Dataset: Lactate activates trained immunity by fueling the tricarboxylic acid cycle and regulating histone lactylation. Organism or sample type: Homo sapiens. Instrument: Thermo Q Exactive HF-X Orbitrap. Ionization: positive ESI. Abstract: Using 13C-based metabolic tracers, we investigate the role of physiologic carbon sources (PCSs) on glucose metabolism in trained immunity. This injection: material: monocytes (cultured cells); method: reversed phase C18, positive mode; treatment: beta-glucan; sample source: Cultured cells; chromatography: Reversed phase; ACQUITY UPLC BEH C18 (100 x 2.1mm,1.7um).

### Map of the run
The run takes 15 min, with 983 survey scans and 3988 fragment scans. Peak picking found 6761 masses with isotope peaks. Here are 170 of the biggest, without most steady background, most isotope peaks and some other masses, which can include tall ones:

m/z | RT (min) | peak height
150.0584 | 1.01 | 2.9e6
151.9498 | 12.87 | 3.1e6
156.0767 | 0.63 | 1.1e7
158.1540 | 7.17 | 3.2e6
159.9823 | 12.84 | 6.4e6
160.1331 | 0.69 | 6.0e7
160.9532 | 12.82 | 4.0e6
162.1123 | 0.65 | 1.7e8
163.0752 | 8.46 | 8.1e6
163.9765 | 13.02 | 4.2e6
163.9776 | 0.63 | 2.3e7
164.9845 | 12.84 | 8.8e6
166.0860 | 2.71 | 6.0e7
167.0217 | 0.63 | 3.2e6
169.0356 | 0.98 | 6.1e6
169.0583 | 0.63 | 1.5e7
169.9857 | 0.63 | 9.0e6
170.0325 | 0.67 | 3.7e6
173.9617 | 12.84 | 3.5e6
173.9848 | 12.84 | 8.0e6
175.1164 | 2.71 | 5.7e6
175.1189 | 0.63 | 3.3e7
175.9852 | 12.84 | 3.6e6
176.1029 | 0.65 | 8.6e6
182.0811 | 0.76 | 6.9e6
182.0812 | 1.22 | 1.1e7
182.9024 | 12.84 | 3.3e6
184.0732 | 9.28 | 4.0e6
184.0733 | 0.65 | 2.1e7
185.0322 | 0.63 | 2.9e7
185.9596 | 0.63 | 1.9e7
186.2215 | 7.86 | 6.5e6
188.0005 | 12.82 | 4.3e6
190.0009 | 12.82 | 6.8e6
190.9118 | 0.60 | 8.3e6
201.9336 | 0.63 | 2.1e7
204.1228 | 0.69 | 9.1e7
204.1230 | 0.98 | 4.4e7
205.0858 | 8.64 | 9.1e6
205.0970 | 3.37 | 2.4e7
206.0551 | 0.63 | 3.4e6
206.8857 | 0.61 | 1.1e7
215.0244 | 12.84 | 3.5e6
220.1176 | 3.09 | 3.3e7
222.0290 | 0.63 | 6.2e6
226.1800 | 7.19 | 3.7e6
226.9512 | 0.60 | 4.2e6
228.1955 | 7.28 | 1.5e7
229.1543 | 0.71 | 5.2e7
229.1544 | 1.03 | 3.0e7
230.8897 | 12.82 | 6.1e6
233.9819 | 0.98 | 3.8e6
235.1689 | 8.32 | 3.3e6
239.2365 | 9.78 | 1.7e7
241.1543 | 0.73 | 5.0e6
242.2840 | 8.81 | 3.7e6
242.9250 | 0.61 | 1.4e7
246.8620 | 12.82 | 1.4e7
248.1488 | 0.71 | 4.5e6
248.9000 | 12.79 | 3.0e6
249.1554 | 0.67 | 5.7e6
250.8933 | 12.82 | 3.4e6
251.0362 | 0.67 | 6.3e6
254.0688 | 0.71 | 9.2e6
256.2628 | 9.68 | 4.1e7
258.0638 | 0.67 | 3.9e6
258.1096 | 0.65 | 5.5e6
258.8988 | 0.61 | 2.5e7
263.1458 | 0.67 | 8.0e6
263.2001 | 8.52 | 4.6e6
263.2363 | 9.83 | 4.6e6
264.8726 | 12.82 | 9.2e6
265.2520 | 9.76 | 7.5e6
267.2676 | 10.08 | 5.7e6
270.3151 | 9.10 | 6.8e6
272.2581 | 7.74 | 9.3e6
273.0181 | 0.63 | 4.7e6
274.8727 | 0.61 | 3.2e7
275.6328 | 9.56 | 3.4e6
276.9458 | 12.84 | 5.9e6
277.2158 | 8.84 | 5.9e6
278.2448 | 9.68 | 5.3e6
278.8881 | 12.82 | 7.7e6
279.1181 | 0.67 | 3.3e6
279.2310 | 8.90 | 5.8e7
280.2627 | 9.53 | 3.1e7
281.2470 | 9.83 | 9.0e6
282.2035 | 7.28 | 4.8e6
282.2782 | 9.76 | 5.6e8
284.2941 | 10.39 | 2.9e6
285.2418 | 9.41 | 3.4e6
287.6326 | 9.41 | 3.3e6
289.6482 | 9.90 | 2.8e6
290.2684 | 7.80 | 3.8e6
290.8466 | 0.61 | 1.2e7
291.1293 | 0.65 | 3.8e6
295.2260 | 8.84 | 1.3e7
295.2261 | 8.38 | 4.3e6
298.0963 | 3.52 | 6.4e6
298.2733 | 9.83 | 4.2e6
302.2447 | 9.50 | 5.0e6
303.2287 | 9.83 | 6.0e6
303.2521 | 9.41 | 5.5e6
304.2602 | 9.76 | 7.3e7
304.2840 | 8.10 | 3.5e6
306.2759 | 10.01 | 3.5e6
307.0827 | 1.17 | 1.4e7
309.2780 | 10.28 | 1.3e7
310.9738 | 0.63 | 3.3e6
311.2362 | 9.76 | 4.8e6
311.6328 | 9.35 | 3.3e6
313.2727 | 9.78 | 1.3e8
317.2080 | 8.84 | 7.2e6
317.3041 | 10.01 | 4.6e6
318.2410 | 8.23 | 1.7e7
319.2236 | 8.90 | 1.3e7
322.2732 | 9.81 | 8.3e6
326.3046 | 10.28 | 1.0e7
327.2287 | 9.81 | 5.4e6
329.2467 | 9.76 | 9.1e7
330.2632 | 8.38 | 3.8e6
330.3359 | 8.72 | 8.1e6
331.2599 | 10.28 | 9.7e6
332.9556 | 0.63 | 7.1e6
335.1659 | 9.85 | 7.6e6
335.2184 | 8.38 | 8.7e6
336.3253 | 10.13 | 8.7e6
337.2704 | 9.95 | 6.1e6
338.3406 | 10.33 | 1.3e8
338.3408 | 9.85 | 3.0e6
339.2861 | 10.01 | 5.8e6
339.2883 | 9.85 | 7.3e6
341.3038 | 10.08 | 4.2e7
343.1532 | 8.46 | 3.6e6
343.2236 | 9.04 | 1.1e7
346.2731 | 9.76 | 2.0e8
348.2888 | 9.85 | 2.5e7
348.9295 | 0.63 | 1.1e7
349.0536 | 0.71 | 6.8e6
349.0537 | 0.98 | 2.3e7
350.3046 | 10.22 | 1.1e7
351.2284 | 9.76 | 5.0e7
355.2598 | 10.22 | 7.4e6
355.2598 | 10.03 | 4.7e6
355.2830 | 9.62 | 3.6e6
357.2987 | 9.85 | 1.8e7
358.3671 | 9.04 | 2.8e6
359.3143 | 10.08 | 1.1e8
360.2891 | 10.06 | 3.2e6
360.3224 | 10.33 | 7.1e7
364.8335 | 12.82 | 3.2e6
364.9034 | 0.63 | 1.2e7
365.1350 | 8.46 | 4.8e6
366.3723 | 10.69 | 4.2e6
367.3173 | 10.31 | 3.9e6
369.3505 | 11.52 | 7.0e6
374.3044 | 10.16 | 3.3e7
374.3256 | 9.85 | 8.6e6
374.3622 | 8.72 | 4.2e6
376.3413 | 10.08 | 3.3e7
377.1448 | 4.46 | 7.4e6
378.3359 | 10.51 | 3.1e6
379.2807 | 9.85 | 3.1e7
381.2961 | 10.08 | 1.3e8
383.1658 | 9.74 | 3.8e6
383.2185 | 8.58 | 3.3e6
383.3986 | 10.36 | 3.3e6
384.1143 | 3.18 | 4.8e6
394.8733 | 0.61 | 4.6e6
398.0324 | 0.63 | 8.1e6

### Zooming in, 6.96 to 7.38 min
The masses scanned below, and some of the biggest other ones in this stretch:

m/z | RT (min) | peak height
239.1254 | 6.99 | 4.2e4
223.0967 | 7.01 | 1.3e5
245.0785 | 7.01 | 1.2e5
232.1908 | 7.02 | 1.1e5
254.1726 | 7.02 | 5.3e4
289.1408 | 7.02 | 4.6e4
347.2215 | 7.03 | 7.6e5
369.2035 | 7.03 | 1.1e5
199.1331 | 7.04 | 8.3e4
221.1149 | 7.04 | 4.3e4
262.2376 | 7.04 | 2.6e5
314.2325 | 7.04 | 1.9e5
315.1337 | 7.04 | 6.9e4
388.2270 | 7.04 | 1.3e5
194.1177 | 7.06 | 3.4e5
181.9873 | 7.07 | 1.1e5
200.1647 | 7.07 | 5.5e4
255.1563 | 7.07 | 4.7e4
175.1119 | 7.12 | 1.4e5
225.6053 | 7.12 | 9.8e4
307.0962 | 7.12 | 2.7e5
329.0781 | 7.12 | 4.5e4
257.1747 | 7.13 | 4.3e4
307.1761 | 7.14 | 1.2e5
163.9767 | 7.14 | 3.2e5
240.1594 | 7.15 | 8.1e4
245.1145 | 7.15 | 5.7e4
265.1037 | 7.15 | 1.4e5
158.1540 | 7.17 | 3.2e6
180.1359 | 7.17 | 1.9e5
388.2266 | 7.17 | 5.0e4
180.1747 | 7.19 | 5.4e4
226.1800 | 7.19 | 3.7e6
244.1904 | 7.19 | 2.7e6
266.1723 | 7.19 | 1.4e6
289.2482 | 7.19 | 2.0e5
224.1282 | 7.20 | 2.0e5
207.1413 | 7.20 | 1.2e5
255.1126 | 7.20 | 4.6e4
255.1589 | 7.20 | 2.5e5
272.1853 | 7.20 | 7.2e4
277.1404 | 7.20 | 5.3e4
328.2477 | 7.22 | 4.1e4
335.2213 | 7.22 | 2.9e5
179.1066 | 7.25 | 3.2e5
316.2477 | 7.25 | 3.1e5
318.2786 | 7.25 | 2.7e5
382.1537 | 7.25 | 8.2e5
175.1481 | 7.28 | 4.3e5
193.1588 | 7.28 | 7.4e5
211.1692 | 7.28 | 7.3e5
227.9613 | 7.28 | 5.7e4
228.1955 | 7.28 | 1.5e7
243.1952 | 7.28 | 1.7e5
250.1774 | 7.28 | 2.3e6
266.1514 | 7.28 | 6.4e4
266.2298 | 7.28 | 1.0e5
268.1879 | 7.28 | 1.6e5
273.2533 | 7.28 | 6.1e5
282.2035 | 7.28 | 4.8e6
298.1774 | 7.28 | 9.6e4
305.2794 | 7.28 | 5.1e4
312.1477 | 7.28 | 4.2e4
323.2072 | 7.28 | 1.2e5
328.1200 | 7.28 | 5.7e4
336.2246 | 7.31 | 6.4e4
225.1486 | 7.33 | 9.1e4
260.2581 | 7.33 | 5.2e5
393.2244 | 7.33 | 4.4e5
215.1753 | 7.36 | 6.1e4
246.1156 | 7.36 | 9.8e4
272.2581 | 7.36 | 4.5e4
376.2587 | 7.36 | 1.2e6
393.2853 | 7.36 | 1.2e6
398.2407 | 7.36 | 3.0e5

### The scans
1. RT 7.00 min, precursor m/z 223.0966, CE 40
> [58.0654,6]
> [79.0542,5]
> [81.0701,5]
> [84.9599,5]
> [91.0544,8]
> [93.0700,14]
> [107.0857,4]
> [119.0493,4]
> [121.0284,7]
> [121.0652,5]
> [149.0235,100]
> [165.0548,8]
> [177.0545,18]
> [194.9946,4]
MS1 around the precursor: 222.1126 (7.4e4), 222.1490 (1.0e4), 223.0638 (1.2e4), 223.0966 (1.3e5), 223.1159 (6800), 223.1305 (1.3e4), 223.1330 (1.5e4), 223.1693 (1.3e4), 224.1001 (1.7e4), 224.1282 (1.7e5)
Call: [M+H]+ of C12H14O4; best candidate, uncertain: Diethyl phthalate, CCOC(=O)c1ccccc1C(=O)OCC. Confidence 0.70. Likely class: Benzene and substituted derivatives.
Possible structures for C12H14O4 [M+H]+ (probability):
  Diethyl phthalate, CCOC(=O)c1ccccc1C(=O)OCC 70%
  other 30%
Fragment ions:
  177.0545 C10H9O3+ loss of C2H6O
  165.0548 C9H9O3+ loss of C3H6O
  149.0235 C8H5O3+ loss of C4H10O
  121.0652 C8H9O+
  121.0284 C7H5O2+
  119.0493 C8H7O+
  93.0700 C7H9+
  91.0544 C7H7+
  81.0701 C6H9+
  79.0542 C6H7+

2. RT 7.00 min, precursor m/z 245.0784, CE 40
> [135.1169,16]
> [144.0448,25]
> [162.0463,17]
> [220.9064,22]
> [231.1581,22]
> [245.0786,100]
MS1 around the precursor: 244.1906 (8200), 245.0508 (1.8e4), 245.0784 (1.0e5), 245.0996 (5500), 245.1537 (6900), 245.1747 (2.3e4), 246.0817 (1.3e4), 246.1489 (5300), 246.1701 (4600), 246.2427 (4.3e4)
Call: Elutes with scan 1, and the two masses fit one molecule, C12H14O4, as [M+H]+ there and [M+Na]+ here. That would make the ion C12H14NaO4+.

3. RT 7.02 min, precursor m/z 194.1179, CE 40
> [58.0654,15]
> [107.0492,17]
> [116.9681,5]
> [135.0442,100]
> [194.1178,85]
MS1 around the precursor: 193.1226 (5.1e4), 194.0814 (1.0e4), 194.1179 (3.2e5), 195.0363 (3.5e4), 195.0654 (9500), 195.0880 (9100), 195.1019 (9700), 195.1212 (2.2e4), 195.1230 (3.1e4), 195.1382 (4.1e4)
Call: [M]+ of C11H16NO2; best candidate, uncertain: (4-carboxyphenyl)methyl-trimethylazanium, C[N+](C)(C)Cc1ccc(C(=O)O)cc1. Confidence 0.57.
Possible structures for C11H16NO2 [M]+ (probability):
  (4-carboxyphenyl)methyl-trimethylazanium, C[N+](C)(C)Cc1ccc(C(=O)O)cc1 57%
  (3-carboxyphenyl)methyl-trimethylazanium, C[N+](C)(C)Cc1cccc(C(=O)O)c1 6%
  other 37%
Fragment ions:
  194.1178 C11H16NO2+ (precursor)
  135.0442 C8H7O2+ loss of C3H9N
  107.0492 C7H7O+ loss of C4H9NO
  58.0654 C3H8N+

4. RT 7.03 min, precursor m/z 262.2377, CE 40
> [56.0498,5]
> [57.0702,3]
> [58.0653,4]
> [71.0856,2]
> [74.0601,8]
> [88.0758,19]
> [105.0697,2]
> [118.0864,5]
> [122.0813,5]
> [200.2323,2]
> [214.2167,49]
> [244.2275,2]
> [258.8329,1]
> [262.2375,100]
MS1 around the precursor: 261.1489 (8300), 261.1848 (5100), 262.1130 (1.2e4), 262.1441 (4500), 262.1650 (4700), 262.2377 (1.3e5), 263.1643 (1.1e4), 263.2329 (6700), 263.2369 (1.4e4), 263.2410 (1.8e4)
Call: Composition C14H32NO3+; not identified further. Confidence 0.98.
Fragment ions:
  262.2375 C14H32NO3+ (precursor)
  214.2167 C13H28NO+ loss of CH4O2
  122.0813 C4H12NO3+
  118.0864 C5H12NO2+
  88.0758 C4H10NO+
  74.0601 C3H8NO+
  71.0856 C5H11+
  58.0653 C3H8N+
  57.0702 C4H9+
  56.0498 C3H6N+

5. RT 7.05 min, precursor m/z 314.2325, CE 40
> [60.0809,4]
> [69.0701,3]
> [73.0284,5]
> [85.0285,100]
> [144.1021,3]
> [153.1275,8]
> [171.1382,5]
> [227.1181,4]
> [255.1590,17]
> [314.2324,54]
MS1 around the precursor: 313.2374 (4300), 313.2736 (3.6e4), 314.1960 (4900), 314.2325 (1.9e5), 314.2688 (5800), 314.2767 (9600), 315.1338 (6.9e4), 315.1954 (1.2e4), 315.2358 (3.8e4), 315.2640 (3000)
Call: [M+H]+ of CAR 10:1, C17H31NO4 (rule-based lipid annotation).
Fragment ions:
  314.2324 C17H32NO4+ (precursor)
  255.1590 C14H23O4+ loss of C3H9N
  171.1382 C10H19O2+
  153.1275 C10H17O+
  85.0285 C4H5O2+
  73.0284 C3H5O2+

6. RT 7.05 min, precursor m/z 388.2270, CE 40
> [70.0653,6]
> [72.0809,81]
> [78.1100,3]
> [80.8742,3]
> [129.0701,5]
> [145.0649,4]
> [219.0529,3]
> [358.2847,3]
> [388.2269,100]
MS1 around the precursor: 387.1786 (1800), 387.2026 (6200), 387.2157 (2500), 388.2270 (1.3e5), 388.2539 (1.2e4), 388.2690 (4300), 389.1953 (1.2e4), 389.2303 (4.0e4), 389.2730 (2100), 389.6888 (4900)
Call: [M+H]+ of C26H29NO2; best candidate, uncertain: 4-Hydroxytamoxifen, CCC(=C(c1ccc(O)cc1)c1ccc(OCCN(C)C)cc1)c1ccccc1. Confidence 0.56. Likely class: Stilbenes.
Possible structures for C26H29NO2 [M+H]+ (probability):
  4-Hydroxytamoxifen, CCC(=C(c1ccc(O)cc1)c1ccc(OCCN(C)C)cc1)c1ccccc1 65%
  Droloxifene, CCC(=C(c1ccc(OCCN(C)C)cc1)c1cccc(O)c1)c1ccccc1 15%
  other 20%
Fragment ions:
  388.2269 C26H30NO2+ (precursor)
  145.0649 C10H9O+
  129.0701 C10H9+
  72.0809 C4H10N+
  70.0653 C4H8N+

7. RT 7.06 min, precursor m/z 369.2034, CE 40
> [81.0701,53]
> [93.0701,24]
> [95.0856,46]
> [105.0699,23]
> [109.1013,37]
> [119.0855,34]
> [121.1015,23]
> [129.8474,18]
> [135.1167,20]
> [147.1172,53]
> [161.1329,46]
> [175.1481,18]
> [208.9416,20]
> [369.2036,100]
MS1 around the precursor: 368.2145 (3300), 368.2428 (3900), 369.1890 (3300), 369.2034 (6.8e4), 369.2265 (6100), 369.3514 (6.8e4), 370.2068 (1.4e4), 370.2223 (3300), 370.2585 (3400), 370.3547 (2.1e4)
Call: [M+Na]+ of C21H30O4; best candidate, uncertain: Corticosterone, CC12CCC(=O)C=C1CCC1C2C(O)CC2(C)C(C(=O)CO)CCC12. This ion alone may not settle the call. Confidence 0.60. The spectrum may be mixed.
Fragment ions:
  369.2036 C21H30NaO4+ (precursor)
  175.1481 C13H19+
  161.1329 C12H17+
  147.1172 C11H15+
  135.1167 C10H15+
  121.1015 C9H13+
  119.0855 C9H11+
  109.1013 C8H13+
  105.0699 C8H9+
  95.0856 C7H11+
  93.0701 C7H9+
  81.0701 C6H9+

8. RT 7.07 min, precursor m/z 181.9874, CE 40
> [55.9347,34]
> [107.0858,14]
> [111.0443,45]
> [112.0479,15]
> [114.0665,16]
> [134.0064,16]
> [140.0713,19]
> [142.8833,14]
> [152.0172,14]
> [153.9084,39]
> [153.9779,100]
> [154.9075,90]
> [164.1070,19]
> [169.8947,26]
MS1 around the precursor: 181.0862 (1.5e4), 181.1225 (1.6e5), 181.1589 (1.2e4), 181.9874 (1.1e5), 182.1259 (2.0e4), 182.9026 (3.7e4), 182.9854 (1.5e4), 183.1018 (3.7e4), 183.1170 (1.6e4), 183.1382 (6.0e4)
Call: Likely inorganic or metal-containing ion. This scan alone may not settle the call. Confidence 0.78.

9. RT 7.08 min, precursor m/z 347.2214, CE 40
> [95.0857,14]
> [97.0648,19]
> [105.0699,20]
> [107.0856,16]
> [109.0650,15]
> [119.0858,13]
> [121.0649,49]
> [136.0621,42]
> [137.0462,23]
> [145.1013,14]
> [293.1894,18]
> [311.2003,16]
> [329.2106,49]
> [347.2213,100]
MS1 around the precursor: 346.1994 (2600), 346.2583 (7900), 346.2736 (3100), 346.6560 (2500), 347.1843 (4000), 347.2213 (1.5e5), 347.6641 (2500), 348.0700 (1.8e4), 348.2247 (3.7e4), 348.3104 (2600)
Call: Appears at about the same time as scan 7, and together they fit one molecule, C21H30O4, as [M+Na]+ there and [M+H]+ here. [M+H]+ of C21H30O4; best candidate, uncertain: Corticosterone, CC12CCC(=O)C=C1CCC1C2C(O)CC2(C)C(C(=O)CO)CCC12. Confidence 0.61.
Possible structures for C21H30O4 [M+H]+ (probability):
  Corticosterone, CC12CCC(=O)C=C1CCC1C2C(O)CC2(C)C(C(=O)CO)CCC12 61%
  6beta-hydroxy-11-deoxycorticosterone, CC12CCC(=O)C=C1C(O)CC1C2CCC2(C)C(C(=O)CO)CCC12 7%
  CC(=O)C1CCC2(O)C3C(O)CC4=CC(=O)CCC4(C)C3CCC12C 6%
  CC(=O)C1CCC2(O)C3CCC4=CC(=O)CCC4(C)C3C(O)CC12C 5%
  21-Deoxycortisol, CC(=O)C1(O)CCC2C3CCC4=CC(=O)CCC4(C)C3C(O)CC21C 4%
  other 17%
Fragment ions:
  347.2213 C21H31O4+ (precursor)
  329.2106 C21H29O3+ loss of H2O
  311.2003 C21H27O2+ loss of 2 H2O
  293.1894 C21H25O+ loss of 3 H2O
  145.1013 C11H13+
  121.0649 C8H9O+
  119.0858 C9H11+
  109.0650 C7H9O+
  107.0856 C8H11+
  105.0699 C8H9+
  97.0648 C6H9O+
  95.0857 C7H11+

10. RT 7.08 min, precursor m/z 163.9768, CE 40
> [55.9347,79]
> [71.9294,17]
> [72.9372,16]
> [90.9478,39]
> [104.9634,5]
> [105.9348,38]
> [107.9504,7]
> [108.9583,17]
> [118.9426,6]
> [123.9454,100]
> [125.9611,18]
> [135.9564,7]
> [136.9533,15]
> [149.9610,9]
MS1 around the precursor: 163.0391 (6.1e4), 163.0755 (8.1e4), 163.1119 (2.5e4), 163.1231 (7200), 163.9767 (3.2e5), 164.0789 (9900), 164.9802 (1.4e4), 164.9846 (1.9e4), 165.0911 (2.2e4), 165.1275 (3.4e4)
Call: Likely inorganic or metal-containing ion. Confidence 0.80.

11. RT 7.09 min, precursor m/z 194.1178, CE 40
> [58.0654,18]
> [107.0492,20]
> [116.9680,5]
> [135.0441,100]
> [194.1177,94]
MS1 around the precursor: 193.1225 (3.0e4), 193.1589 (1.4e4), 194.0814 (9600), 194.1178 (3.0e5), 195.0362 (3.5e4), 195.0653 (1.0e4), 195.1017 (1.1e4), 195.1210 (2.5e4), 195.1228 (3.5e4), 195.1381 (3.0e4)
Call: [M]+ of C11H16NO2; best candidate, uncertain: (4-carboxyphenyl)methyl-trimethylazanium, C[N+](C)(C)Cc1ccc(C(=O)O)cc1. Confidence 0.58.
Possible structures for C11H16NO2 [M]+ (probability):
  (4-carboxyphenyl)methyl-trimethylazanium, C[N+](C)(C)Cc1ccc(C(=O)O)cc1 58%
  (3-carboxyphenyl)methyl-trimethylazanium, C[N+](C)(C)Cc1cccc(C(=O)O)c1 6%
  other 36%
Fragment ions:
  194.1177 C11H16NO2+ (precursor)
  135.0441 C8H7O2+ loss of C3H9N
  107.0492 C7H7O+ loss of C4H9NO
  58.0654 C3H8N+

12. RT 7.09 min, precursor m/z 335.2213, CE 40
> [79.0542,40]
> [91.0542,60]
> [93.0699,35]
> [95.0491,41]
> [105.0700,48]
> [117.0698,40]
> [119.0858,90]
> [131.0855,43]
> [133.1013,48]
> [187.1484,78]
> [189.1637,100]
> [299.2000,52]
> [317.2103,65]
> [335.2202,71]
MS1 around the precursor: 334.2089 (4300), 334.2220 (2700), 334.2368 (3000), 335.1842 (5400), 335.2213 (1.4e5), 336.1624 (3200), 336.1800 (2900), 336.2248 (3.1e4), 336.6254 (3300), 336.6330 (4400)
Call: Formula only (level 4): ion C20H31O4+; adduct uncertain.
Fragment ions:
  335.2202 C20H31O4+ (precursor)
  317.2103 C20H29O3+ loss of H2O
  299.2000 C20H27O2+ loss of 2 H2O
  189.1637 C14H21+
  187.1484 C14H19+
  133.1013 C10H13+
  131.0855 C10H11+
  119.0858 C9H11+
  117.0698 C9H9+
  105.0700 C8H9+
  95.0491 C6H7O+
  93.0699 C7H9+
  91.0542 C7H7+
  79.0542 C6H7+

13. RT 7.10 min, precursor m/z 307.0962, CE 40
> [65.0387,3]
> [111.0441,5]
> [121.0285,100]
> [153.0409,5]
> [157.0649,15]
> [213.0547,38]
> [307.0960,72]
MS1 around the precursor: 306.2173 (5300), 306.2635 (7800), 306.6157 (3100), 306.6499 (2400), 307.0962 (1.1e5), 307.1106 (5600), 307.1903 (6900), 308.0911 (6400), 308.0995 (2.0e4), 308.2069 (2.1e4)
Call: Likely formula C19H14O4 ([M+H]+, ion C19H15O4+). Confidence 0.97. Likely class: Benzene and substituted derivatives.
Possible structures for C19H14O4 [M+H]+ (probability):
  O=C(c1ccc(O)cc1)c1ccc(O)cc1-c1ccc(O)cc1 11%
  [4-(4-hydroxyphenoxy)phenyl]-(4-hydroxyphenyl)methanone, O=C(c1ccc(O)cc1)c1ccc(Oc2ccc(O)cc2)cc1 4%
  O=C(c1ccc(O)cc1)c1ccc(O)c(-c2ccc(O)cc2)c1 3%
  other 82%
Fragment ions:
  307.0960 C19H15O4+ (precursor)
  213.0547 C13H9O3+ loss of C6H6O
  157.0649 C11H9O+
  121.0285 C7H5O2+
  111.0441 C6H7O2+

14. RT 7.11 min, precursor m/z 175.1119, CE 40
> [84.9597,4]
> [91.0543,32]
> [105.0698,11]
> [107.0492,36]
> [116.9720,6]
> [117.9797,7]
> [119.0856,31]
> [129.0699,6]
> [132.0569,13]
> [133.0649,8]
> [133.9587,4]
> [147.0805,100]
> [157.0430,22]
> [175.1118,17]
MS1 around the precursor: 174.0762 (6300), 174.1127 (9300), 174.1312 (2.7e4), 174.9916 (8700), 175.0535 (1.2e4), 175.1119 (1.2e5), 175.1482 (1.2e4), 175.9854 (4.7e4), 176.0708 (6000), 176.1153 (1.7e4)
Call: Composition C12H15O+; not identified further. Confidence 0.99.
Fragment ions:
  175.1118 C12H15O+ (precursor)
  147.0805 C10H11O+ loss of C2H4
  133.0649 C9H9O+ loss of C3H6
  132.0569 C9H8O+•
  129.0699 C10H9+ loss of C2H6O
  119.0856 C9H11+ loss of C3H4O
  107.0492 C7H7O+ loss of C5H8
  105.0698 C8H9+ loss of C4H6O
  91.0543 C7H7+ loss of C5H8O

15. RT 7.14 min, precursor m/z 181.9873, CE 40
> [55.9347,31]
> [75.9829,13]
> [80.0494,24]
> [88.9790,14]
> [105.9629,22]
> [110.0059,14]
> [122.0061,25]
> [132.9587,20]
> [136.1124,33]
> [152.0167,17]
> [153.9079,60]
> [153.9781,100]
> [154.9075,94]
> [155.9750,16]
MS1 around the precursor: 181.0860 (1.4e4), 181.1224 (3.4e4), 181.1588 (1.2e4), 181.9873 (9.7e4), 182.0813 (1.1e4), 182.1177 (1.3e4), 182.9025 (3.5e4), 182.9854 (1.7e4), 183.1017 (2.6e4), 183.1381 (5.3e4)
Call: Likely inorganic or metal-containing ion. Confidence 0.80.

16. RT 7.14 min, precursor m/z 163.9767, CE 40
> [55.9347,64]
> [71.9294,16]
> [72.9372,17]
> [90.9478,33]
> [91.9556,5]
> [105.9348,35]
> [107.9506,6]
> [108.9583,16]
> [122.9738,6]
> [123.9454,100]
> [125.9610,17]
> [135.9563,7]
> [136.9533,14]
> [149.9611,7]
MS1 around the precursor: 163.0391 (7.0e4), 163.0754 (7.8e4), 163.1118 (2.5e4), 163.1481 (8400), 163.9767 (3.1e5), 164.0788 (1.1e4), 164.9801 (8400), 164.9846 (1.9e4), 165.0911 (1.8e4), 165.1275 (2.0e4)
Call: Likely inorganic or metal-containing ion. Confidence 0.80.

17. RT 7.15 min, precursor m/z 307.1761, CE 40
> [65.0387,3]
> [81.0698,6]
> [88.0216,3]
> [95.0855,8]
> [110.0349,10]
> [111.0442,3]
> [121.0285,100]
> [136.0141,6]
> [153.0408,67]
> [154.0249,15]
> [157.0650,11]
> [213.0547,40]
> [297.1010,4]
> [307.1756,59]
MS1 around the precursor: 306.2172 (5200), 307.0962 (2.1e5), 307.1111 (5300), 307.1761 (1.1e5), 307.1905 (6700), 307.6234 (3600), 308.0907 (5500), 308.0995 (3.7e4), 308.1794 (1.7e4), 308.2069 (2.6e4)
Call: Fragments with one fitting formula: 95.0855 C7H11+, 81.0698 C6H9+. The spectrum may be mixed.

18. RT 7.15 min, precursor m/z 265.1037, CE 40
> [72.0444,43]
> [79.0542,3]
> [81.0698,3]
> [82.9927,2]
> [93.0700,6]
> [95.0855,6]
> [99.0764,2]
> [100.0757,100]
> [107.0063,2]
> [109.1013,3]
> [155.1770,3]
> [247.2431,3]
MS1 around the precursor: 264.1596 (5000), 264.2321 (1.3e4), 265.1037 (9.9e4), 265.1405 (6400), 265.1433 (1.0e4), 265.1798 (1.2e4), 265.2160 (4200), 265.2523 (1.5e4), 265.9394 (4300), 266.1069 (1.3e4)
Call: Tentative formulas, best first: C10H21N2O2S2+ 0.53; C9H17N2O7+ 0.15. The first would be C10H20N2O2S2 as [M+H]+. Assuming C10H21N2O2S2+: fragments: 100.0757 C5H10NO+, 95.0855 C7H11+, 93.0700 C7H9+, 72.0444 C3H6NO+.

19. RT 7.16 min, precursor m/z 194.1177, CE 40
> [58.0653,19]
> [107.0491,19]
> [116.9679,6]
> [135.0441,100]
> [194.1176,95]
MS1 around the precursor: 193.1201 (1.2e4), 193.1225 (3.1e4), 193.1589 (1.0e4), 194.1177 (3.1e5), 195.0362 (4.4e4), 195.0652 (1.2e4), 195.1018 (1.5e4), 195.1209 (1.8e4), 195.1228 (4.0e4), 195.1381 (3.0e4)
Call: [M]+ of C11H16NO2; best candidate, uncertain: (4-carboxyphenyl)methyl-trimethylazanium, C[N+](C)(C)Cc1ccc(C(=O)O)cc1. Confidence 0.57.
Possible structures for C11H16NO2 [M]+ (probability):
  (4-carboxyphenyl)methyl-trimethylazanium, C[N+](C)(C)Cc1ccc(C(=O)O)cc1 57%
  (3-carboxyphenyl)methyl-trimethylazanium, C[N+](C)(C)Cc1cccc(C(=O)O)c1 6%
  other 37%
Fragment ions:
  194.1176 C11H16NO2+ (precursor)
  135.0441 C8H7O2+ loss of C3H9N
  107.0491 C7H7O+ loss of C4H9NO
  58.0653 C3H8N+

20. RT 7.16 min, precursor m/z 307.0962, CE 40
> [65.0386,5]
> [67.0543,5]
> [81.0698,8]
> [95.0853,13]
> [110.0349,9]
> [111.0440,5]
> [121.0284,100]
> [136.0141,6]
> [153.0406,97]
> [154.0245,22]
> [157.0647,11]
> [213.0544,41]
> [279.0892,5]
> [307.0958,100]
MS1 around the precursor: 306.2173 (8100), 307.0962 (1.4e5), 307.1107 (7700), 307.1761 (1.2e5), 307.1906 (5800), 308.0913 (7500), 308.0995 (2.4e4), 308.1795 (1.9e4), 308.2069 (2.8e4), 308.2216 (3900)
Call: Likely formula C19H14O4 ([M+H]+, ion C19H15O4+). Confidence 0.93. Likely class: Benzene and substituted derivatives. This scan alone may not settle the call. The spectrum may be mixed.
Possible structures for C19H14O4 [M+H]+ (probability):
  O=C(c1ccc(O)cc1)c1ccc(O)cc1-c1ccc(O)cc1 10%
  [4-(4-hydroxyphenoxy)phenyl]-(4-hydroxyphenyl)methanone, O=C(c1ccc(O)cc1)c1ccc(Oc2ccc(O)cc2)cc1 4%
  O=C(c1ccc(O)cc1)c1ccc(O)c(-c2ccc(O)cc2)c1 3%
  other 83%
Fragment ions:
  307.0958 C19H15O4+ (precursor)
  213.0544 C13H9O3+ loss of C6H6O
  157.0647 C11H9O+
  121.0284 C7H5O2+
  111.0440 C6H7O2+
  67.0543 C5H7+
  65.0386 C5H5+

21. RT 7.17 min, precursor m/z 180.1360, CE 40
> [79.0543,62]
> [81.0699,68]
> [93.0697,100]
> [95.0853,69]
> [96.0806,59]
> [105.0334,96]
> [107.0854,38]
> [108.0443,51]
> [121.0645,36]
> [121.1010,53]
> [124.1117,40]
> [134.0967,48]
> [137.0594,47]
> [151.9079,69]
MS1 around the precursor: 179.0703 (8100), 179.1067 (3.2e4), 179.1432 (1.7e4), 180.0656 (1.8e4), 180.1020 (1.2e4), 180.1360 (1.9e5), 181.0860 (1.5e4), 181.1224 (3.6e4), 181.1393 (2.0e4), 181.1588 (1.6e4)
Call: Composition C9H19NNaO+; not identified further. This ion alone may not settle the call.

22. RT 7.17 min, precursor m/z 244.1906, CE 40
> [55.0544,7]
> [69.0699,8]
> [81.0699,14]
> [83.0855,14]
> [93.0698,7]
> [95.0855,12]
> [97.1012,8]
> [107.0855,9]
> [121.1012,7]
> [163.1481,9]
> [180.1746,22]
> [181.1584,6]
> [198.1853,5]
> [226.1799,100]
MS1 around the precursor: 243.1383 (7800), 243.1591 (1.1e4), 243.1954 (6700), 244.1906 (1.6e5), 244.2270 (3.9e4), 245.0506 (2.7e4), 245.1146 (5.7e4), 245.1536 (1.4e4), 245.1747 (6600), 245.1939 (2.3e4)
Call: Likely formula C13H25NO3 ([M+H]+, ion C13H26NO3+). Confidence 0.98. Likely class: Fatty Acyls.
Possible structures for C13H25NO3 [M+H]+ (probability):
  13-amino-13-oxotridecanoic acid, NC(=O)CCCCCCCCCCCC(=O)O (in silico) 21%
  other 79%
Fragment ions:
  226.1799 C13H24NO2+ loss of H2O
  198.1853 C12H24NO+ loss of CH2O2
  181.1584 C12H21O+ loss of CH5NO2
  180.1746 C12H22N+ loss of CH2O2 + H2O
  163.1481 C12H19+
  121.1012 C9H13+
  107.0855 C8H11+
  97.1012 C7H13+
  95.0855 C7H11+
  93.0698 C7H9+
  83.0855 C6H11+
  81.0699 C6H9+
  69.0699 C5H9+
  55.0544 C4H7+

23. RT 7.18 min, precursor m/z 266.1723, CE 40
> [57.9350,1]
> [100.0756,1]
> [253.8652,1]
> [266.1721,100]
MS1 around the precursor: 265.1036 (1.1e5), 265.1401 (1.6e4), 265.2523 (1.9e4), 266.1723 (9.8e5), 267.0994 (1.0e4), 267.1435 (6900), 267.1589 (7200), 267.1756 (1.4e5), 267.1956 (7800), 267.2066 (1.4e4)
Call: Comes out with scan 22, and together they fit one molecule, C13H25NO3, as [M+H]+ there and [M+Na]+ here. The ion is then C13H25NNaO3+.

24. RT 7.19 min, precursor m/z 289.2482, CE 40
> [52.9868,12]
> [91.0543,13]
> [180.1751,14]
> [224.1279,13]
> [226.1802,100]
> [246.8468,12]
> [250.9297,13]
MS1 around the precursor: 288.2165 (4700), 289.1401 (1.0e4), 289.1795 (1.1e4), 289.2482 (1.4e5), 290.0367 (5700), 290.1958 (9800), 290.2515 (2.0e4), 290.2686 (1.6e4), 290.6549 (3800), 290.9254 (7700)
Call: Tentative composition C15H33N2O3+. Confidence 0.62.
Fragment ions:
  226.1802 C13H24NO2+
  180.1751 C12H22N+
  91.0543 C7H7+

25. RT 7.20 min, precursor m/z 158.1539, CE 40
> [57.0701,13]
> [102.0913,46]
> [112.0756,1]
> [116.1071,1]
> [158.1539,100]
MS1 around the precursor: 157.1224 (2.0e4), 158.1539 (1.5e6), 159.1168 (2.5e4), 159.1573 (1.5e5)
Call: Likely formula C9H19NO ([M+H]+, ion C9H20NO+). Confidence 0.98.
Fragment ions:
  158.1539 C9H20NO+ (precursor)
  102.0913 C5H12NO+ loss of C4H8
  57.0701 C4H9+

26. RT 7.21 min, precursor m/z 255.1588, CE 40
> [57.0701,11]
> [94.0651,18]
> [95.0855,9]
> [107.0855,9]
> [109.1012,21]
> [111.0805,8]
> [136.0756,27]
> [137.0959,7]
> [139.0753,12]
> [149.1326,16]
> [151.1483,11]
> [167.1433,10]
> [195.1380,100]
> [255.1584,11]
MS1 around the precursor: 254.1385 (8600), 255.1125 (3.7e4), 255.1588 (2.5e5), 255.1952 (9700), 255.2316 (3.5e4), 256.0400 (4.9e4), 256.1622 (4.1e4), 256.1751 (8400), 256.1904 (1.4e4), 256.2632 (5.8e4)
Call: Likely formula C14H22O4 ([M+H]+, ion C14H23O4+). Confidence 0.88.
Fragment ions:
  255.1584 C14H23O4+ (precursor)
  195.1380 C12H19O2+ loss of C2H4O2
  167.1433 C11H19O+ loss of C3H4O3
  151.1483 C11H19+
  149.1326 C11H17+
  139.0753 C8H11O2+
  137.0959 C9H13O+
  111.0805 C7H11O+
  109.1012 C8H13+
  107.0855 C8H11+
  95.0855 C7H11+
  57.0701 C4H9+

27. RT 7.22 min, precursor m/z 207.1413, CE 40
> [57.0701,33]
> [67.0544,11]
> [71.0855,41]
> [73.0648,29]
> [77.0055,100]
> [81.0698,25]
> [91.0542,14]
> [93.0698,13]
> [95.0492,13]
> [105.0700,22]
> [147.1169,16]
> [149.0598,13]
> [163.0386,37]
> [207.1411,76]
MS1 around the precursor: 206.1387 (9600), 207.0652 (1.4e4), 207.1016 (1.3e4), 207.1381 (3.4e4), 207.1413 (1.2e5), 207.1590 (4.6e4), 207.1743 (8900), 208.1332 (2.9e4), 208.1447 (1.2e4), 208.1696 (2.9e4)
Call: Tentative composition C10H23O2S+. The call may need more than this one scan. Confidence 0.84. The spectrum may be mixed.
Possible structures for C10H22O2S [M+H]+ (probability):
  2-octylsulfinylethanol, CCCCCCCC[S+]([O-])CCO 12%
  other 88%
Fragment ions:
  207.1411 C10H23O2S+ (precursor)
  93.0698 C7H9+
  81.0698 C6H9+
  77.0055 C2H5OS+
  73.0648 C4H9O+
  71.0855 C5H11+
  67.0544 C5H7+
  57.0701 C4H9+

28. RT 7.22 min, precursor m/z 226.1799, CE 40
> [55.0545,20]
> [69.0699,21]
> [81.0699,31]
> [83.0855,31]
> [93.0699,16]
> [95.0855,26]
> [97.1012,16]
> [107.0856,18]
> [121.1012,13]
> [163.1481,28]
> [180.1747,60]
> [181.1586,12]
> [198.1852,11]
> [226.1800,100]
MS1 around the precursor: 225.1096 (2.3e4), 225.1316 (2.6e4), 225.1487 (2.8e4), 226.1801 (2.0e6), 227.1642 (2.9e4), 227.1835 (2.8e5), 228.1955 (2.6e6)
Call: Appears at about the same time as scan 22, and the two masses fit one molecule, C13H25NO3, as [M+H]+ there and [M+H-H2O]+ here. That would make the ion C13H24NO2+.
Fragment ions:
  226.1800 C13H24NO2+ (precursor)
  181.1586 C12H21O+ loss of CH3NO
  180.1747 C12H22N+ loss of CH2O2
  163.1481 C12H19+ loss of CH5NO2
  121.1012 C9H13+
  107.0856 C8H11+
  97.1012 C7H13+
  95.0855 C7H11+
  93.0699 C7H9+
  83.0855 C6H11+
  81.0699 C6H9+
  69.0699 C5H9+
  55.0545 C4H7+

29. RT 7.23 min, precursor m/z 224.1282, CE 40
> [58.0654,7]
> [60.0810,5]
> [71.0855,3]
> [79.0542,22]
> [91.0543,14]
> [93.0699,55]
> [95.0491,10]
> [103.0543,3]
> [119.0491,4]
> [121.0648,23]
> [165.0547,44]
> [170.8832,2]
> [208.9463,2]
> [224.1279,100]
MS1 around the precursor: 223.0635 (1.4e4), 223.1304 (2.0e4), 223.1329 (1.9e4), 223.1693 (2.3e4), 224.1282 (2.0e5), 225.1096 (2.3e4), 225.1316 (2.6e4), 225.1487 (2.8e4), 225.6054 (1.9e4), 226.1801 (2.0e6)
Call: Composition C12H18NO3+; not identified further. Confidence 1.00.
Possible structures for C12H18NO3 [M]+ (probability):
  tyrosine betaine, C[N+](C)(C)C(Cc1ccc(O)cc1)C(=O)O 10%
  C[N+](C)(C)CC(OC(=O)O)c1ccccc1 (in silico) 5%
  other 85%
Fragment ions:
  224.1279 C12H18NO3+ (precursor)
  165.0547 C9H9O3+ loss of C3H9N
  121.0648 C8H9O+
  119.0491 C8H7O+
  103.0543 C8H7+
  95.0491 C6H7O+
  93.0699 C7H9+
  91.0543 C7H7+
  79.0542 C6H7+
  71.0855 C5H11+
  60.0810 C3H10N+
  58.0654 C3H8N+

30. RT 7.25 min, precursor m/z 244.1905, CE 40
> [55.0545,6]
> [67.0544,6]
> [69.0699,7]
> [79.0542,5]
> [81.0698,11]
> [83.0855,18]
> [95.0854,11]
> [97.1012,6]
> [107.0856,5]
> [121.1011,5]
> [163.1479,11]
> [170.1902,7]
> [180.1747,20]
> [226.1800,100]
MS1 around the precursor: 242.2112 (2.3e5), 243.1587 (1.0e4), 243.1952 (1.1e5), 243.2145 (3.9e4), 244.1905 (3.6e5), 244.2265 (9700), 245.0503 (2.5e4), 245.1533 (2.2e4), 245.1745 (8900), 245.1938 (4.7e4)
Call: Likely formula C13H25NO3 ([M+H]+, ion C13H26NO3+). Confidence 0.96. Likely class: Fatty Acyls.
Possible structures for C13H25NO3 [M+H]+ (probability):
  13-amino-13-oxotridecanoic acid, NC(=O)CCCCCCCCCCCC(=O)O (in silico) 21%
  other 79%
Fragment ions:
  226.1800 C13H24NO2+ loss of H2O
  180.1747 C12H22N+ loss of CH2O2 + H2O
  170.1902 C11H24N+ loss of C2H2O3
  163.1479 C12H19+
  121.1011 C9H13+
  107.0856 C8H11+
  97.1012 C7H13+
  95.0854 C7H11+
  83.0855 C6H11+
  81.0698 C6H9+
  79.0542 C6H7+
  69.0699 C5H9+
  67.0544 C5H7+
  55.0545 C4H7+

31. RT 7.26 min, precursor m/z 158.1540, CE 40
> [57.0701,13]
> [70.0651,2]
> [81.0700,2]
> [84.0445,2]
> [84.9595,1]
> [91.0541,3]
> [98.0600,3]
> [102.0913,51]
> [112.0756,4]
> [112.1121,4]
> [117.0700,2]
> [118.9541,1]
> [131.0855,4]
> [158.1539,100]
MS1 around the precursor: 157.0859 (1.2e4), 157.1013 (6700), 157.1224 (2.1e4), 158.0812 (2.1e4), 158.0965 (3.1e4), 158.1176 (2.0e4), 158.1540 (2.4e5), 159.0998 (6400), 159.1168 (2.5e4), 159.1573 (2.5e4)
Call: Likely formula C9H19NO ([M+H]+, ion C9H20NO+). Confidence 0.93.
Fragment ions:
  158.1539 C9H20NO+ (precursor)
  112.1121 C7H14N+ loss of C2H6O
  102.0913 C5H12NO+ loss of C4H8
  57.0701 C4H9+

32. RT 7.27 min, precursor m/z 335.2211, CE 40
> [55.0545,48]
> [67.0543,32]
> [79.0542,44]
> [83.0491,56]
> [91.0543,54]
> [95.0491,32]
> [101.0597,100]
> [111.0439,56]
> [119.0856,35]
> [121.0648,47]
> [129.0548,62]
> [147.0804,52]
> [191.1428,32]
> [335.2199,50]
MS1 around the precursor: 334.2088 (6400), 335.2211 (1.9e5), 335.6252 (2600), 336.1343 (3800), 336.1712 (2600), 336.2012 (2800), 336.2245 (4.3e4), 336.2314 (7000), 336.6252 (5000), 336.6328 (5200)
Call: Composition C20H31O4+; not identified further. Confidence 1.00.
Fragment ions:
  335.2199 C20H31O4+ (precursor)
  191.1428 C13H19O+
  147.0804 C10H11O+
  129.0548 C6H9O3+
  121.0648 C8H9O+
  119.0856 C9H11+
  111.0439 C6H7O2+
  101.0597 C5H9O2+
  95.0491 C6H7O+
  91.0543 C7H7+
  83.0491 C5H7O+
  79.0542 C6H7+
  67.0543 C5H7+
  55.0545 C4H7+

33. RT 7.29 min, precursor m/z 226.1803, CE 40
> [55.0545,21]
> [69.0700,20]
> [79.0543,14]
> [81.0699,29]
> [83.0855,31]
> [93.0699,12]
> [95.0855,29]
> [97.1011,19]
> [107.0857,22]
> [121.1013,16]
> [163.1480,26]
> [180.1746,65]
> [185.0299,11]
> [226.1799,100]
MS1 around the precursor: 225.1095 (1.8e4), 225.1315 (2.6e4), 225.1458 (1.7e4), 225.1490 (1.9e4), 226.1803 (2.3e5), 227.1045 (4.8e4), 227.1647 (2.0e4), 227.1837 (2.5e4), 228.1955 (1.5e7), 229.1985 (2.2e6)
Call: Comes out with scan 22, and together they fit one molecule, C13H25NO3, as [M+H]+ there and [M+H-H2O]+ here. The ion is then C13H24NO2+.
Fragment ions:
  226.1799 C13H24NO2+ (precursor)
  180.1746 C12H22N+ loss of CH2O2
  163.1480 C12H19+ loss of CH5NO2
  121.1013 C9H13+
  107.0857 C8H11+
  97.1011 C7H13+
  95.0855 C7H11+
  93.0699 C7H9+
  83.0855 C6H11+
  81.0699 C6H9+
  79.0543 C6H7+
  69.0700 C5H9+
  55.0545 C4H7+

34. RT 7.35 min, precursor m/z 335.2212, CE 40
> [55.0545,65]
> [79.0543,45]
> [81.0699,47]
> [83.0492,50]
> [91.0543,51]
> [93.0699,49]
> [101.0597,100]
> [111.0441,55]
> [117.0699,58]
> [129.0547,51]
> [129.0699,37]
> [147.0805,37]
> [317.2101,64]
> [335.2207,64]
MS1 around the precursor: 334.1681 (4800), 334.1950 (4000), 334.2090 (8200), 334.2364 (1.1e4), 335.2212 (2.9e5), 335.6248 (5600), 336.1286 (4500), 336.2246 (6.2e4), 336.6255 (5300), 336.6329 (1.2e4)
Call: Composition C20H31O4+; not identified further. Confidence 1.00.
Possible structures (probability):
  PGI2, CCCCCC(O)C=CC1C(O)CC2OC(=CCCCC(=O)O)CC21 as [M+H-H2O]+ 25%
  6-keto-PGF1a, CCCCCC(O)C=CC1C(O)CC(O)C1CC(=O)CCCCC(=O)O as [M+H-2H2O]+ 8%
  other 67%
Fragment ions:
  335.2207 C20H31O4+ (precursor)
  317.2101 C20H29O3+ loss of H2O
  147.0805 C10H11O+
  129.0699 C10H9+
  129.0547 C6H9O3+
  117.0699 C9H9+
  111.0441 C6H7O2+
  101.0597 C5H9O2+
  93.0699 C7H9+
  91.0543 C7H7+
  83.0492 C5H7O+
  81.0699 C6H9+
  79.0543 C6H7+
  55.0545 C4H7+

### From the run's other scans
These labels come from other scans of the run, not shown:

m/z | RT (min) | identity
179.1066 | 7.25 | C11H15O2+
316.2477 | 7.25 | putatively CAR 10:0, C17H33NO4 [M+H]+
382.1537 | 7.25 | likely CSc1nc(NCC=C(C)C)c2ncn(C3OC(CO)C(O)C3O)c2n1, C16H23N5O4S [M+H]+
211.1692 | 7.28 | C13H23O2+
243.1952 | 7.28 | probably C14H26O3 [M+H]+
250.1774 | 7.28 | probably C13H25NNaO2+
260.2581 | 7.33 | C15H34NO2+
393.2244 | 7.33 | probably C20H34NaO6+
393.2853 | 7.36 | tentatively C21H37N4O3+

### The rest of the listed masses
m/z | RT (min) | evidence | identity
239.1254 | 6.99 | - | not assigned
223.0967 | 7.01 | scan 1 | tentatively Diethyl phthalate, C12H14O4 [M+H]+, usually a lab contaminant
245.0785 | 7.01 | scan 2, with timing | probably [M+Na]+ of the molecule that gives 223.0967 (tentatively Diethyl phthalate), usually a lab contaminant
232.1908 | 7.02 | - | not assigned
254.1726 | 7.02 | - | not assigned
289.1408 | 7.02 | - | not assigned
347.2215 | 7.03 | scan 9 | tentatively Corticosterone, C21H30O4 [M+H]+
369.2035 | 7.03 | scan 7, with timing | probably [M+Na]+ of the molecule that gives 347.2215 (tentatively Corticosterone)
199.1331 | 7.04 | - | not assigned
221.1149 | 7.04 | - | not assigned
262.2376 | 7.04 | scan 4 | C14H32NO3+
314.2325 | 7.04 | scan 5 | CAR 10:1, C17H31NO4 [M+H]+
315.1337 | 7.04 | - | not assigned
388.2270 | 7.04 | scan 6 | tentatively 4-Hydroxytamoxifen, C26H29NO2 [M+H]+
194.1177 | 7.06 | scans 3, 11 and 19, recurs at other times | tentatively (4-carboxyphenyl)methyl-trimethylazanium, C11H16NO2 [M]+, usually a lab contaminant (perhaps background, or a peak's tail)
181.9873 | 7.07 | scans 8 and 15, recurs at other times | probably an inorganic or metal-containing ion (perhaps background, or a peak's tail)
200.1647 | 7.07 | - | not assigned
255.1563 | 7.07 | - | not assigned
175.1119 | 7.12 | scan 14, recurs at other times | C12H15O+ (perhaps background, or a peak's tail)
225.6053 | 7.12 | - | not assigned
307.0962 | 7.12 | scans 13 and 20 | probably C19H14O4 [M+H]+
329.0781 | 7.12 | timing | probably [M+Na]+ of the molecule that gives 307.0962 (C19H14O4)
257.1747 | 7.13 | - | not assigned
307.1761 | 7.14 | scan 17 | not assigned
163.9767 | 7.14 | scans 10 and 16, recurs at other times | probably an inorganic or metal-containing ion (perhaps background, or a peak's tail)
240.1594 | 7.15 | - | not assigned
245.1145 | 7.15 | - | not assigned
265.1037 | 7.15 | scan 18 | not assigned
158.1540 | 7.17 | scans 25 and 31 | probably C9H19NO [M+H]+
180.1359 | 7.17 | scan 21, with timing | probably [M+Na]+ of the molecule that gives 158.1540 (C9H19NO)
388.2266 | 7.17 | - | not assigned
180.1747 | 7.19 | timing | probably an in-source fragment of the molecule that gives 244.1904 (C13H25NO3)
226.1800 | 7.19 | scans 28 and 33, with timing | probably [M+H-H2O]+ of the molecule that gives 244.1904 (C13H25NO3)
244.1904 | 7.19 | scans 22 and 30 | probably C13H25NO3 [M+H]+
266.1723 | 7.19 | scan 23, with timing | probably [M+Na]+ of the molecule that gives 244.1904 (C13H25NO3)
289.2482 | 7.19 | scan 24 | tentatively C15H33N2O3+
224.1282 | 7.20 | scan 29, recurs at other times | C12H18NO3+ (perhaps background, or a peak's tail)
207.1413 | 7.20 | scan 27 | tentatively C10H23O2S+ (the spectrum may be mixed)
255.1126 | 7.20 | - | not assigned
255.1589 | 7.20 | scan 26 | probably C14H22O4 [M+H]+
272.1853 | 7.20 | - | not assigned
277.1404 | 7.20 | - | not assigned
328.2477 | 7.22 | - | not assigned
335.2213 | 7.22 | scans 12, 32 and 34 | C20H31O4+
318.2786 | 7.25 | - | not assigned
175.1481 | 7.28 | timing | probably [M+H-2H2O]+ of the molecule that gives 211.1692 (C13H22O2)
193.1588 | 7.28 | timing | probably [M+H-H2O]+ of the molecule that gives 211.1692 (C13H22O2)
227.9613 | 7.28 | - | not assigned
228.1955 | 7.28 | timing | probably [M+NH4]+ of the molecule that gives 211.1692 (C13H22O2)
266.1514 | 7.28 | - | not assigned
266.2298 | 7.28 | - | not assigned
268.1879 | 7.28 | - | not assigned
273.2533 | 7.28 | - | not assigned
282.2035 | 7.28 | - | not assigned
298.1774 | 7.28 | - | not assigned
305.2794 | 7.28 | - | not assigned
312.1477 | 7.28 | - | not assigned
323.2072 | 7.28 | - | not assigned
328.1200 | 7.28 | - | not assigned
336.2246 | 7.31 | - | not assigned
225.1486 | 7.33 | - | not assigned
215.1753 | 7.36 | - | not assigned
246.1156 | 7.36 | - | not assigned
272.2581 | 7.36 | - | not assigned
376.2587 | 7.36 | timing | probably [M+H]+ of the molecule that gives 393.2853 (tentatively C21H33N3O3)
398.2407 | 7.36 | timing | probably [M+Na]+ of the molecule that gives 393.2853 (tentatively C21H33N3O3)

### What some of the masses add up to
- At 7.01 min, 2 masses probably come from one molecule, tentatively Diethyl phthalate (C12H14O4), usually a lab contaminant: 223.0967 [M+H]+ and 245.0785 [M+Na]+.
- At 7.03 min, 2 masses probably come from one molecule, tentatively Corticosterone (C21H30O4): 347.2215 [M+H]+ and 369.2035 [M+Na]+.
- At 7.12 min, 2 masses probably come from one molecule, C19H14O4: 307.0962 [M+H]+ and 329.0781 [M+Na]+.
- At 7.17 min, 2 masses probably come from one molecule, C9H19NO: 158.1540 [M+H]+ and 180.1359 [M+Na]+.
- At 7.19 min, 4 masses probably come from one molecule, C13H25NO3: 244.1904 [M+H]+, 266.1723 [M+Na]+, 226.1800 [M+H-H2O]+ and 180.1747 fragment.
- At 7.28 min, 4 masses probably come from one molecule, C13H22O2: 211.1692 [M+H]+, 228.1955 [M+NH4]+, 193.1588 [M+H-H2O]+ and 175.1481 [M+H-2H2O]+.
- At 7.36 min, 3 masses probably come from one molecule, C21H33N3O3: 393.2853 [M+NH4]+, 376.2587 [M+H]+ and 398.2407 [M+Na]+.